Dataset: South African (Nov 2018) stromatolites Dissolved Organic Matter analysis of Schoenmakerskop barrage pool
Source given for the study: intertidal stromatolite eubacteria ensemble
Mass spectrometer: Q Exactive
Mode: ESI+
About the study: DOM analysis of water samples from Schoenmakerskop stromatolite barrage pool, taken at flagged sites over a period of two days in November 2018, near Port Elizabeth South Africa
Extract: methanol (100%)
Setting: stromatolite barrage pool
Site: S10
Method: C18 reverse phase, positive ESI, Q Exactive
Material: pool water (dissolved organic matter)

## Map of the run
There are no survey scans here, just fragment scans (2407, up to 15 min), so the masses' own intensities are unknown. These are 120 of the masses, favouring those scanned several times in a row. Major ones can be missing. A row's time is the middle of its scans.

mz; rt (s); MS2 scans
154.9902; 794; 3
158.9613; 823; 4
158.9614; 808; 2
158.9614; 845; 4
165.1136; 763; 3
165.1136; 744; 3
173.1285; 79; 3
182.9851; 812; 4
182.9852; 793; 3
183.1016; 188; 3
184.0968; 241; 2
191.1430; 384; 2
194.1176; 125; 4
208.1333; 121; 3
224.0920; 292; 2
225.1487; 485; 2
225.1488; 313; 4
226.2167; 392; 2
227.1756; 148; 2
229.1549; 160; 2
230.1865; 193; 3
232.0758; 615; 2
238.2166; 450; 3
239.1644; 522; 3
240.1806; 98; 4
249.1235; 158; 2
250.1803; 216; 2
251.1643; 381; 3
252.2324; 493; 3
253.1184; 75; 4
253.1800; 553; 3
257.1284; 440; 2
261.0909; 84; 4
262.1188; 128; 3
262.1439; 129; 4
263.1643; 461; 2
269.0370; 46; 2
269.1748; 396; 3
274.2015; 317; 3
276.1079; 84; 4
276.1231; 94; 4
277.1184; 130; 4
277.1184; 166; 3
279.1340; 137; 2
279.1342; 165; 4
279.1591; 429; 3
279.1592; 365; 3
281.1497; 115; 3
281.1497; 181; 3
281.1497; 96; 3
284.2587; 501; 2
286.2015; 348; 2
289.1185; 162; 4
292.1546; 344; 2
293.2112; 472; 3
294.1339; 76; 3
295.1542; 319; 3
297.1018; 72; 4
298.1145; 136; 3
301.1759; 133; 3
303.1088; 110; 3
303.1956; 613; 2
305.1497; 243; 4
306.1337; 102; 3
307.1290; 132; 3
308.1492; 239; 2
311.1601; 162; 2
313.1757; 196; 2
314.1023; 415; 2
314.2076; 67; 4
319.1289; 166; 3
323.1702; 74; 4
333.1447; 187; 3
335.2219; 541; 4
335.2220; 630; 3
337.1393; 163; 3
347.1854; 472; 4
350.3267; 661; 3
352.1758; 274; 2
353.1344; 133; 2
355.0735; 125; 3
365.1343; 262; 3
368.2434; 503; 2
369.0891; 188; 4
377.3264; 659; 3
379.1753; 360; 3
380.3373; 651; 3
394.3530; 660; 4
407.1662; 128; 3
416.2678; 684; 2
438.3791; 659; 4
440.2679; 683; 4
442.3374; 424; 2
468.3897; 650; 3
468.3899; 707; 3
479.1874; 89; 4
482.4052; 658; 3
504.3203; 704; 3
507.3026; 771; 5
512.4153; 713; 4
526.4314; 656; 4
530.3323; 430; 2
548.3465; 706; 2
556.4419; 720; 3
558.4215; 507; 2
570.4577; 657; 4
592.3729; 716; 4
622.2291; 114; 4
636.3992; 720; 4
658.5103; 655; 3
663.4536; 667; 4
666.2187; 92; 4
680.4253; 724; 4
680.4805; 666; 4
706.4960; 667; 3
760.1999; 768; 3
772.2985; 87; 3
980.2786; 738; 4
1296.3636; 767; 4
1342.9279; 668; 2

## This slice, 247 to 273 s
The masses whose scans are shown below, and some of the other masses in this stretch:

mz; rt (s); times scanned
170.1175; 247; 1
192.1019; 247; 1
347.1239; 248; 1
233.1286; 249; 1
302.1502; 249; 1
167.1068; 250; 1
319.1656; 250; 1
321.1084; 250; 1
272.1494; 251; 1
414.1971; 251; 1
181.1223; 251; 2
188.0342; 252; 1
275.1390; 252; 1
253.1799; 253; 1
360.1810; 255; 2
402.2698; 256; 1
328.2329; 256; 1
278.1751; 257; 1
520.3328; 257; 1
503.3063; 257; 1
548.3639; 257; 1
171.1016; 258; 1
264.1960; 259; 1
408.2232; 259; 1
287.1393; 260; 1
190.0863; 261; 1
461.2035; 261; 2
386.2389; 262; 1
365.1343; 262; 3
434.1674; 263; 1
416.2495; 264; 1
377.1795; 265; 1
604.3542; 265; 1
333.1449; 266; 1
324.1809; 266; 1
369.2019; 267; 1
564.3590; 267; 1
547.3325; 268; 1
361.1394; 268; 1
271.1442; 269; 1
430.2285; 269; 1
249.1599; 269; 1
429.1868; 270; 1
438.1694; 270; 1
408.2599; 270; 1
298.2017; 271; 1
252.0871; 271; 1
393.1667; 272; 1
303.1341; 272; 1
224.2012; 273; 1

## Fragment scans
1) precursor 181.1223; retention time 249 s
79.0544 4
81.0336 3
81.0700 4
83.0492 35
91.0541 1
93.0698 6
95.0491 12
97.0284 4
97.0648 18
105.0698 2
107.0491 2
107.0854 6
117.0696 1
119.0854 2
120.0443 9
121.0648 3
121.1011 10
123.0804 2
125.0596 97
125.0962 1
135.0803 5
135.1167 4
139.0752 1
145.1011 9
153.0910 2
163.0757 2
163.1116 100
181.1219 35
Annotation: C11H17O2+; most likely C11H16O2 as [M+H]+. No structure assigned. Estimated probability 0.95.
Candidates for C11H16O2 [M+H]+, with the chance of each:
- 0.10 3-methyl-1-(7-oxabicyclo[2.2.1]heptan-2-yl)but-2-en-1-one, CC(C)=CC(=O)C1CC2CCC1O2
- 0.06 2,2-dimethyl-5,6,7,8-tetrahydro-3H-chromen-4-one, CC1(C)CC(=O)C2=C(CCCC2)O1
- 0.03 CC(C)=CC(=O)CC1CCCC1=O (in silico)
- 0.81 none of these
Assigned peaks:
- 181.1219 precursor
- 163.1116 C11H15O+ (H2O lost)
- 145.1011 C11H13+ (2 H2O lost)
- 135.1167 C10H15+ (CH2O2 lost)
- 135.0803 C9H11O+ (C2H6O lost)
- 125.0596 C7H9O2+ (C4H8 lost)
- 107.0854 C8H11+ (C3H6O2 lost)
- 97.0648 C6H9O+ (C5H8O lost)
- 97.0284 C5H5O2+ (C6H12 lost)
- 95.0491 C6H7O+ (C5H10O lost)
- 93.0698 C7H9+ (C4H8O2 lost)
- 83.0492 C5H7O+ (C6H10O lost)
- 79.0544 C6H7+ (C5H10O2 lost)

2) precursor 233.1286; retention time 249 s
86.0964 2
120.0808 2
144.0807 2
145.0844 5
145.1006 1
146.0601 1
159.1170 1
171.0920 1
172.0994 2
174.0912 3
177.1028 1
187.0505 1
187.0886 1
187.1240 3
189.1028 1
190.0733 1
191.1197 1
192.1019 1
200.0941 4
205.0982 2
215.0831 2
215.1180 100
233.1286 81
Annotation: C13H17N2O2+; most likely C13H16N2O2 as [M+H]+. No structure assigned. Estimated probability 0.77.
Assigned peaks:
- 233.1286 precursor
- 215.1180 C13H15N2O+ (H2O lost)

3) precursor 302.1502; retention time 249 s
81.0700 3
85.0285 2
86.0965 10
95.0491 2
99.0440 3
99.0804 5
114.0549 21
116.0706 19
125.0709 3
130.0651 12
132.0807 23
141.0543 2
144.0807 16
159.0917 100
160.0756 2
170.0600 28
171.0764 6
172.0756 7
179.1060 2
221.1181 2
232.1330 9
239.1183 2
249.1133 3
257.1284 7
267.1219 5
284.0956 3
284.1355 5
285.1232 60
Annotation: C16H19N3O3, [M+H]+: trp-pro or an isomer (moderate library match). NC(Cc1c[nH]c2ccccc12)C(=O)N1CCCC1C(=O)O. Compound class: Organic acids and derivatives / Carboxylic acids and derivatives.
Assigned peaks:
- 285.1232 C16H17N2O3+ (NH3 lost)
- 257.1284 C15H17N2O2+ (CH3NO lost)
- 170.0600 C11H8NO+ (C5H12N2O2 lost)
- 159.0917 C10H11N2+ (C6H9NO3 lost)
- 144.0807 C10H10N+ (C6H10N2O3 lost)
- 132.0807 C9H10N+ (C7H10N2O3 lost)

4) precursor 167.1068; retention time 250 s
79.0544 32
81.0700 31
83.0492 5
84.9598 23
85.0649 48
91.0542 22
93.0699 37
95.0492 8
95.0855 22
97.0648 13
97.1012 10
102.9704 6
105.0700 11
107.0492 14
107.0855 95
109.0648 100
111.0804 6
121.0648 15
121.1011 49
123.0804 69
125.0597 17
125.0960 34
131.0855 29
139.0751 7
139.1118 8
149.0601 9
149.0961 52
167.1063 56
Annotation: Composition C10H15O2+; not identified further. Estimated probability 1.00.
Assigned peaks:
- 167.1063 precursor
- 149.0961 C10H13O+ (H2O lost)
- 139.1118 C9H15O+ (CO lost)
- 139.0751 C8H11O2+ (C2H4 lost)
- 131.0855 C10H11+ (2 H2O lost)
- 125.0960 C8H13O+ (C2H2O lost)
- 125.0597 C7H9O2+ (C3H6 lost)
- 123.0804 C8H11O+ (C2H4O lost)
- 121.0648 C8H9O+ (C2H6O lost)
- 111.0804 C7H11O+ (C3H4O lost)
- 109.0648 C7H9O+ (C3H6O lost)
- 107.0855 C8H11+ (C2H4O2 lost)
- 107.0492 C7H7O+ (C3H8O lost)
- 105.0700 C8H9+ (C2H6O2 lost)
- 97.1012 C7H13+ (C3H2O2 lost)
- 97.0648 C6H9O+ (C4H6O lost)
- 95.0855 C7H11+ (C3H4O2 lost)
- 95.0492 C6H7O+ (C4H8O lost)
- 93.0699 C7H9+ (C3H6O2 lost)
- 91.0542 C7H7+ (C3H8O2 lost)
- 85.0649 C5H9O+ (C5H6O lost)
- 83.0492 C5H7O+ (C5H8O lost)
- 81.0700 C6H9+ (C4H6O2 lost)
- 79.0544 C6H7+ (C4H8O2 lost)

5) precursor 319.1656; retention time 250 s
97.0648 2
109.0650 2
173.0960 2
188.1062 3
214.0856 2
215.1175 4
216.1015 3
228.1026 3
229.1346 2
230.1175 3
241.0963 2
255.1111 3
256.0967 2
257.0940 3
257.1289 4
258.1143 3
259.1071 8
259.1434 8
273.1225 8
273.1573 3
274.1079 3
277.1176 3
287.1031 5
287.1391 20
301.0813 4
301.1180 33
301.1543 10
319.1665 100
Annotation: C17H23N2O4+; most likely C17H22N2O4 as [M+H]+. No structure assigned. Estimated probability 0.79.
Assigned peaks:
- 319.1665 precursor
- 301.1543 C17H21N2O3+ (H2O lost)
- 287.1391 C16H19N2O3+ (CH4O lost)
- 277.1176 C14H17N2O4+ (C3H6 lost)
- 274.1079 C15H16NO4+ (C2H7N lost)
- 273.1225 C15H17N2O3+ (C2H6O lost)
- 259.1434 C15H19N2O2+ (C2H4O2 lost)
- 259.1071 C14H15N2O3+ (C3H8O lost)
- 257.1289 C15H17N2O2+ (C2H6O2 lost)
- 256.0967 C15H14NO3+
- 241.0963 C14H13N2O2+
- 230.1175 C14H16NO2+ (C3H7NO2 lost)
- 228.1026 C14H14NO2+ (C3H9NO2 lost)
- 216.1015 C13H14NO2+ (C4H9NO2 lost)
- 215.1175 C13H15N2O+ (C4H8O3 lost)
- 214.0856 C13H12NO2+ (C4H11NO2 lost)
- 188.1062 C12H14NO+ (C5H9NO3 lost)
- 173.0960 C12H13O+ (C5H10N2O3 lost)
- 109.0650 C7H9O+
- 97.0648 C6H9O+

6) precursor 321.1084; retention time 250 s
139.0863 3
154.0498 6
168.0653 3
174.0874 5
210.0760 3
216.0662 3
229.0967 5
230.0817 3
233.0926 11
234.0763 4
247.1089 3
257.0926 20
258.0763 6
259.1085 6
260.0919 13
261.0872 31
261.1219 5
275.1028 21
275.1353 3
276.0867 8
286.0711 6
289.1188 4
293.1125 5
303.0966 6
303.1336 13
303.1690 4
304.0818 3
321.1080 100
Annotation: Composition C15H17N2O6+; not identified further. Estimated probability 0.98.
Assigned peaks:
- 321.1080 precursor
- 304.0818 C15H14NO6+ (NH3 lost)
- 303.0966 C15H15N2O5+ (H2O lost)
- 293.1125 C14H17N2O5+ (CO lost)
- 286.0711 C15H12NO5+ (H2O + NH3 lost)
- 276.0867 C14H14NO5+ (CH3NO lost)
- 275.1028 C14H15N2O4+ (CH2O2 lost)
- 261.0872 C13H13N2O4+ (C2H4O2 lost)
- 260.0919 C14H14NO4+ (CH3NO2 lost)
- 259.1085 C14H15N2O3+ (CH2O3 lost)
- 258.0763 C14H12NO4+ (CH5NO2 lost)
- 257.0926 C14H13N2O3+ (CH2O2 + H2O lost)
- 234.0763 C12H12NO4+ (C3H5NO2 lost)
- 233.0926 C12H13N2O3+ (C3H4O3 lost)
- 230.0817 C13H12NO3+ (C2H5NO3 lost)
- 229.0967 C13H13N2O2+ (C2H4O4 lost)
- 216.0662 C12H10NO3+ (C3H7NO3 lost)
- 210.0760 C10H12NO4+ (C5H5NO2 lost)
- 168.0653 C8H10NO3+ (C7H7NO3 lost)
- 154.0498 C7H8NO3+ (C8H9NO3 lost)
- 139.0863 C7H11N2O+ (C8H6O5 lost)

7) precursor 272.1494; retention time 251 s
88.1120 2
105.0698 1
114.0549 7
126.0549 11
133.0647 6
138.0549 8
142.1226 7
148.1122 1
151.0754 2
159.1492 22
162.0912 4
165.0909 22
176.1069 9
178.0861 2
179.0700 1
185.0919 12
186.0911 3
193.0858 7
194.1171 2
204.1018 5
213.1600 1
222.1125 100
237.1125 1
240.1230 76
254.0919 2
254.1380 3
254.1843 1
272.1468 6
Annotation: C13H22NO5+; most likely C13H21NO5 as [M+H]+. No structure assigned. Estimated probability 0.95.
Assigned peaks:
- 272.1468 precursor
- 240.1230 C12H18NO4+ (CH4O lost)
- 222.1125 C12H16NO3+
- 204.1018 C12H14NO2+
- 193.0858 C11H13O3+
- 176.1069 C11H14NO+
- 165.0909 C10H13O2+ (C3H9NO3 lost)
- 162.0912 C10H12NO+
- 142.1226 C8H16NO+ (C5H6O4 lost)
- 138.0549 C7H8NO2+ (C6H14O3 lost)
- 133.0647 C9H9O+
- 126.0549 C6H8NO2+ (C7H14O3 lost)
- 114.0549 C5H8NO2+ (C8H14O3 lost)

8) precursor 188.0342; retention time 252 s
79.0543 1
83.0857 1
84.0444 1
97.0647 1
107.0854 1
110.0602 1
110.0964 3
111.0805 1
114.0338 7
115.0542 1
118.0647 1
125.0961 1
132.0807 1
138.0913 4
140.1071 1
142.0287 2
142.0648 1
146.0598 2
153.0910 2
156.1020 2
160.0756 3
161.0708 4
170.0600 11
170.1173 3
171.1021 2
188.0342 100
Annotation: Mass differences fit CH2O2 to 142.0287, C2H2O3 to 114.0338. Fragments with one fitting formula: 110.0602 C6H8NO+. Formula: undetermined. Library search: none.

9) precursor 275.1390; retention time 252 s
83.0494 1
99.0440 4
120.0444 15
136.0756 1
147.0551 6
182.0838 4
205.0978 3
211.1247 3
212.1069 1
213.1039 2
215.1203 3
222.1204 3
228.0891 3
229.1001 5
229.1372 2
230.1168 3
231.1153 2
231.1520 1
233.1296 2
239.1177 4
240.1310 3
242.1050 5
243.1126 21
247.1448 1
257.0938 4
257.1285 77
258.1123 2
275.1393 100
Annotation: Composition C15H19N2O3+; not identified further. Estimated probability 1.00.
Assigned peaks:
- 275.1393 precursor
- 257.1285 C15H17N2O2+ (H2O lost)
- 243.1126 C14H15N2O2+ (CH4O lost)
- 239.1177 C15H15N2O+ (2 H2O lost)
- 147.0551 C8H7N2O+ (C7H12O2 lost)
- 120.0444 C7H6NO+ (C8H13NO2 lost)
- 99.0440 C5H7O2+ (C10H12N2O lost)

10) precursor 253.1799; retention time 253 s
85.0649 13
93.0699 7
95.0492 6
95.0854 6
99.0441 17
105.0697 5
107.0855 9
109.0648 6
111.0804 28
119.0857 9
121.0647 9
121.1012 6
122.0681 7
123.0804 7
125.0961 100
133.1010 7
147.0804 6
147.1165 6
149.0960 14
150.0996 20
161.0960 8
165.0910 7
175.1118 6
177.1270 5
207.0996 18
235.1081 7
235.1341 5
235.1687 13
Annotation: Composition C15H25O3+; not identified further. Estimated probability 1.00.
Assigned peaks:
- 235.1687 C15H23O2+ (H2O lost)
- 177.1270 C12H17O+ (C3H8O2 lost)
- 175.1118 C12H15O+
- 165.0910 C10H13O2+ (C5H12O lost)
- 149.0960 C10H13O+ (C5H12O2 lost)
- 147.1165 C11H15+ (C4H10O3 lost)
- 133.1010 C10H13+ (C5H12O3 lost)
- 125.0961 C8H13O+ (C7H12O2 lost)
- 123.0804 C8H11O+ (C7H14O2 lost)
- 121.0647 C8H9O+ (C7H16O2 lost)
- 119.0857 C9H11+ (C6H14O3 lost)
- 111.0804 C7H11O+ (C8H14O2 lost)
- 109.0648 C7H9O+ (C8H16O2 lost)
- 107.0855 C8H11+ (C7H14O3 lost)
- 105.0697 C8H9+ (C7H16O3 lost)
- 99.0441 C5H7O2+ (C10H18O lost)
- 95.0854 C7H11+ (C8H14O3 lost)
- 95.0492 C6H7O+ (C9H18O2 lost)
- 93.0699 C7H9+ (C8H16O3 lost)
- 85.0649 C5H9O+ (C10H16O2 lost)

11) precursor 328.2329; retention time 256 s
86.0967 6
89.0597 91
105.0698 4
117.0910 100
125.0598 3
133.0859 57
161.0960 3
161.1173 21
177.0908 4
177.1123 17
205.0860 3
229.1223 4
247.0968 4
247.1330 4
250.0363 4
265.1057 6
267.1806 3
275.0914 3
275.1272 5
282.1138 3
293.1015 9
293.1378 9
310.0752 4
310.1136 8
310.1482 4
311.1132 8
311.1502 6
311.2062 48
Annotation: [M+NH4]+ of C14H30O7, probably CCOCCOCCOCCOCCOCCOCCO. Estimated probability 0.71. Likely class: Organooxygen compounds.
Candidates for C14H30O7 [M+NH4]+, with the chance of each:
- 0.71 CCOCCOCCOCCOCCOCCOCCO
- 0.29 none of these
Assigned peaks:
- 311.2062 C14H31O7+ (NH3 lost)
- 177.1123 C8H17O4+
- 177.0908 C11H13O2+
- 161.1173 C8H17O3+
- 133.0859 C6H13O3+
- 117.0910 C6H13O2+
- 89.0597 C4H9O2+

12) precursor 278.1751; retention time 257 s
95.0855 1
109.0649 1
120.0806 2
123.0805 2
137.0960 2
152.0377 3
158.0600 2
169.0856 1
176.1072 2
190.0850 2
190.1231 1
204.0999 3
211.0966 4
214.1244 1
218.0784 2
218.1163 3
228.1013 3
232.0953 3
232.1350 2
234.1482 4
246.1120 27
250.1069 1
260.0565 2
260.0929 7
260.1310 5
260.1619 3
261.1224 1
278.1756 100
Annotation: Best ion formula, uncertain: C16H24NO3+. The call may need more than this one scan.

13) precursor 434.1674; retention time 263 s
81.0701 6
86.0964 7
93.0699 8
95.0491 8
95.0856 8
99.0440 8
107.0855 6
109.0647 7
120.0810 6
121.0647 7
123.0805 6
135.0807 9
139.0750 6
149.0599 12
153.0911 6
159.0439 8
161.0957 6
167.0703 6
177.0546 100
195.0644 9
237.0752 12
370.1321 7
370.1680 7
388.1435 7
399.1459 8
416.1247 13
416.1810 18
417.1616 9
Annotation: Fragments with one fitting formula: 167.0703 C9H11O3+, 161.0957 C11H13O+, 153.0911 C9H13O2+, 135.0807 C9H11O+, 123.0805 C8H11O+, 121.0647 C8H9O+, 120.0810 C8H10N+, 109.0647 C7H9O+, 107.0855 C8H11+, 99.0440 C5H7O2+, 95.0856 C7H11+, 95.0491 C6H7O+, 93.0699 C7H9+, 86.0964 C5H12N+, 81.0701 C6H9+. Formula: undetermined. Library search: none.

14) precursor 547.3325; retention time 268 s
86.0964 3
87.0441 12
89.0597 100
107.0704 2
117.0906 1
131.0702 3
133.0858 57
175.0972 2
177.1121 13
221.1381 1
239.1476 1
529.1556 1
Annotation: [M+H]+ of C24H50O13, probably dodecaethylene glycol, OCCOCCOCCOCCOCCOCCOCCOCCOCCOCCOCCOCCO. Estimated probability 0.84. Likely class: Organooxygen compounds.
Candidates for C24H50O13 [M+H]+, with the chance of each:
- 0.84 dodecaethylene glycol, OCCOCCOCCOCCOCCOCCOCCOCCOCCOCCOCCOCCO
- 0.16 none of these
Assigned peaks:
- 177.1121 C8H17O4+
- 133.0858 C6H13O3+
- 89.0597 C4H9O2+
- 87.0441 C4H7O2+

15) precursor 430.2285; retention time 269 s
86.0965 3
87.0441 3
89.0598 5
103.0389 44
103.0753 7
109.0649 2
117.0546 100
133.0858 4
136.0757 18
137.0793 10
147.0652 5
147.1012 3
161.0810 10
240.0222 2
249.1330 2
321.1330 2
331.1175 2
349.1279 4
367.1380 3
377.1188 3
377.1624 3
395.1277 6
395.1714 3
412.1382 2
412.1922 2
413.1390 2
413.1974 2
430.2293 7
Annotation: [M+NH4]+ of C17H32O11, probably COC(=O)COCCOCCOCCOCCOCCOCCOCC(=O)O. Estimated probability 0.71. Likely class: Carboxylic acids and derivatives.
Candidates for C17H32O11 [M+NH4]+, with the chance of each:
- 0.71 COC(=O)COCCOCCOCCOCCOCCOCCOCC(=O)O
- 0.29 none of these
Assigned peaks:
- 430.2293 precursor
- 161.0810 C7H13O4+
- 147.0652 C6H11O4+
- 133.0858 C6H13O3+
- 117.0546 C5H9O3+
- 103.0753 C5H11O2+
- 103.0389 C4H7O3+
- 89.0598 C4H9O2+

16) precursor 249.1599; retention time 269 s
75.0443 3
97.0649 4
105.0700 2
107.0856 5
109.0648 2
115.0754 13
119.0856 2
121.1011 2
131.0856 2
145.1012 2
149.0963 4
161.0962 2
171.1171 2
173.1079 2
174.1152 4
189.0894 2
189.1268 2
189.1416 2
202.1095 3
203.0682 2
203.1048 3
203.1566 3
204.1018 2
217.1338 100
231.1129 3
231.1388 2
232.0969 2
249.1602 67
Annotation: C14H21N2O2+; most likely C14H20N2O2 as [M+H]+. No structure assigned. Estimated probability 0.82.
Assigned peaks:
- 249.1602 precursor
- 217.1338 C13H17N2O+ (CH4O lost)
- 115.0754 C6H11O2+ (C8H10N2 lost)
- 107.0856 C8H11+ (C6H10N2O2 lost)

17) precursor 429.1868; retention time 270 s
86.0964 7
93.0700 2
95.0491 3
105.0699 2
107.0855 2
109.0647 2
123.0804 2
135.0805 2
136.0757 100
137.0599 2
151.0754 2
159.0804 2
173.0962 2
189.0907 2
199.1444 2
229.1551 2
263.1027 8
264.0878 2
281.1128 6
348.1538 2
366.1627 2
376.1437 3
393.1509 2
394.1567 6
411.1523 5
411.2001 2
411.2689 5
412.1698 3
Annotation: Fragments with one fitting formula: 136.0757 C8H10NO+, 86.0964 C5H12N+. Commonly read as 136.0757 (tyrosine immonium), though other structures fit. Tentative formulas, best first: C19H29N2O9+ 0.41. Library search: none.

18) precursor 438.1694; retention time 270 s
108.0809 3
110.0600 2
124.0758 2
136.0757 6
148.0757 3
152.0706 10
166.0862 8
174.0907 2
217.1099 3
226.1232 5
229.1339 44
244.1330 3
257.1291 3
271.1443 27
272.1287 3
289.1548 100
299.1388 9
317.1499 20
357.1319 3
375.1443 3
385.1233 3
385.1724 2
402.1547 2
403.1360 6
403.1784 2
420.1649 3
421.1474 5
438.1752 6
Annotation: Tentative formulas, best first: C20H28N3O6S+ 0.72. Top candidate: [M+H]+ of C20H27N3O6S. If C20H28N3O6S+: assigned ions: 317.1499 C17H21N2O4+, 299.1388 C17H19N2O3+, 289.1548 C16H21N2O3+, 271.1443 C16H19N2O2+, 229.1339 C14H17N2O+, 226.1232 C15H16NO+, 166.0862 C9H12NO2+, 152.0706 C8H10NO2+, 136.0757 C8H10NO+. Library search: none.

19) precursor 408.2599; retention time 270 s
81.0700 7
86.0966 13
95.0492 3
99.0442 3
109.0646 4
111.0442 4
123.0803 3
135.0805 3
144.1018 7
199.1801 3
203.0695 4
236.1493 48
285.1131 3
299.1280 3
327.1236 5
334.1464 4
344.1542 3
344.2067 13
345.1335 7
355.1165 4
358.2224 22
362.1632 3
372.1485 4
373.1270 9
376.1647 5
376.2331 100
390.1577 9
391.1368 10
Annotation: Best ion formula, uncertain: C19H38NO8+. Estimated probability 0.69.
Assigned peaks:
- 376.2331 C18H34NO7+ (CH4O lost)
- 358.2224 C18H32NO6+
- 344.2067 C17H30NO6+
- 236.1493 C10H22NO5+ (C9H16O3 lost)
- 144.1018 C7H14NO2+
- 109.0646 C7H9O+
- 86.0966 C5H12N+
- 81.0700 C6H9+

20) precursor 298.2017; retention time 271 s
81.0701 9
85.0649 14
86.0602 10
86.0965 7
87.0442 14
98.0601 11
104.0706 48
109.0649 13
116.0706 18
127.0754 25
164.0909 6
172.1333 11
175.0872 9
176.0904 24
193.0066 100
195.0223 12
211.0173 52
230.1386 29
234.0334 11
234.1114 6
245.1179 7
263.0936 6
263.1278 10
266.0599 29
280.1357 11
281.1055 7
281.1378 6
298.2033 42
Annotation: Composition C16H28NO4+; not identified further. A better scan would help confirm this.

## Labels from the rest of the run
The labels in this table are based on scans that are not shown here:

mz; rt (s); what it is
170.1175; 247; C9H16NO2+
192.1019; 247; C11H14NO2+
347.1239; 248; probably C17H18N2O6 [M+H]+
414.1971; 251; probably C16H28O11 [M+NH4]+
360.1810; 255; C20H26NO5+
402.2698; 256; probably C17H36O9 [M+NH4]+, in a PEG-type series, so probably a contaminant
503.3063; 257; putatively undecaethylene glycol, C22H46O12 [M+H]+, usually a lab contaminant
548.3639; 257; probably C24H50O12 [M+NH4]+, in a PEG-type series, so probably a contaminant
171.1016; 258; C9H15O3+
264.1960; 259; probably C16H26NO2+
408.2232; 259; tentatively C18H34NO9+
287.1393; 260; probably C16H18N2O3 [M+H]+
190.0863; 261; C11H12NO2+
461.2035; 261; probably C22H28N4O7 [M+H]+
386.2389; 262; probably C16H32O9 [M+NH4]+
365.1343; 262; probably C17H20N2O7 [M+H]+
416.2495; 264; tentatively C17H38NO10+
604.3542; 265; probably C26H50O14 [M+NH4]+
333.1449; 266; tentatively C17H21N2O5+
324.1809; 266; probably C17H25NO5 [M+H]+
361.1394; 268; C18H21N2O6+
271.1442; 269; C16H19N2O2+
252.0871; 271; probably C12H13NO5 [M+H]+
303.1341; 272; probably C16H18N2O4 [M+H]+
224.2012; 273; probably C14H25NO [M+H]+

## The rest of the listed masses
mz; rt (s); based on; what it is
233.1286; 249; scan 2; probably C13H16N2O2 [M+H]+
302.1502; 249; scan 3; tentatively trp-pro or an isomer, C16H19N3O3 [M+H]+
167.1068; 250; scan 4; C10H15O2+
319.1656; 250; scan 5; probably C17H22N2O4 [M+H]+
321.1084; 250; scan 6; C15H17N2O6+
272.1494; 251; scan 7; probably C13H21NO5 [M+H]+
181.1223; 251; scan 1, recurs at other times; probably C11H16O2 [M+H]+ (perhaps background, or a peak's tail)
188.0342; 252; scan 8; unknown
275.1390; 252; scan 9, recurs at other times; C15H19N2O3+ (perhaps background, or a peak's tail)
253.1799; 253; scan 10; C15H25O3+
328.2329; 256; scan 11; likely CCOCCOCCOCCOCCOCCOCCO, C14H30O7 [M+NH4]+, usually a lab contaminant
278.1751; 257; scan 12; tentatively C16H24NO3+
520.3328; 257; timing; probably [M+NH4]+ of the molecule that gives 503.3063 (putatively undecaethylene glycol), usually a lab contaminant
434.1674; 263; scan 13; unknown
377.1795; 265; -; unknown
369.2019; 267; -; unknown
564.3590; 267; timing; probably [M+NH4]+ of the molecule that gives 547.3325 (likely dodecaethylene glycol), usually a lab contaminant
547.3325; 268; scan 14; likely dodecaethylene glycol, C24H50O13 [M+H]+, usually a lab contaminant
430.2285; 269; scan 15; likely COC(=O)COCCOCCOCCOCCOCCOCCOCC(=O)O, C17H32O11 [M+NH4]+, usually a lab contaminant
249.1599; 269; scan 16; probably C14H20N2O2 [M+H]+
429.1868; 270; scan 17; unknown
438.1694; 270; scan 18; unknown
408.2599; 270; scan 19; tentatively C19H38NO8+
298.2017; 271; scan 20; probably C16H28NO4+
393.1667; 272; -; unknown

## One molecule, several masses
- At 257 s, 2 masses probably come from one molecule, putatively undecaethylene glycol (C22H46O12), usually a lab contaminant: 503.3063 [M+H]+ and 520.3328 [M+NH4]+.
- At 268 s, 2 masses probably come from one molecule, likely dodecaethylene glycol (C24H50O13), usually a lab contaminant: 547.3325 [M+H]+ and 564.3590 [M+NH4]+.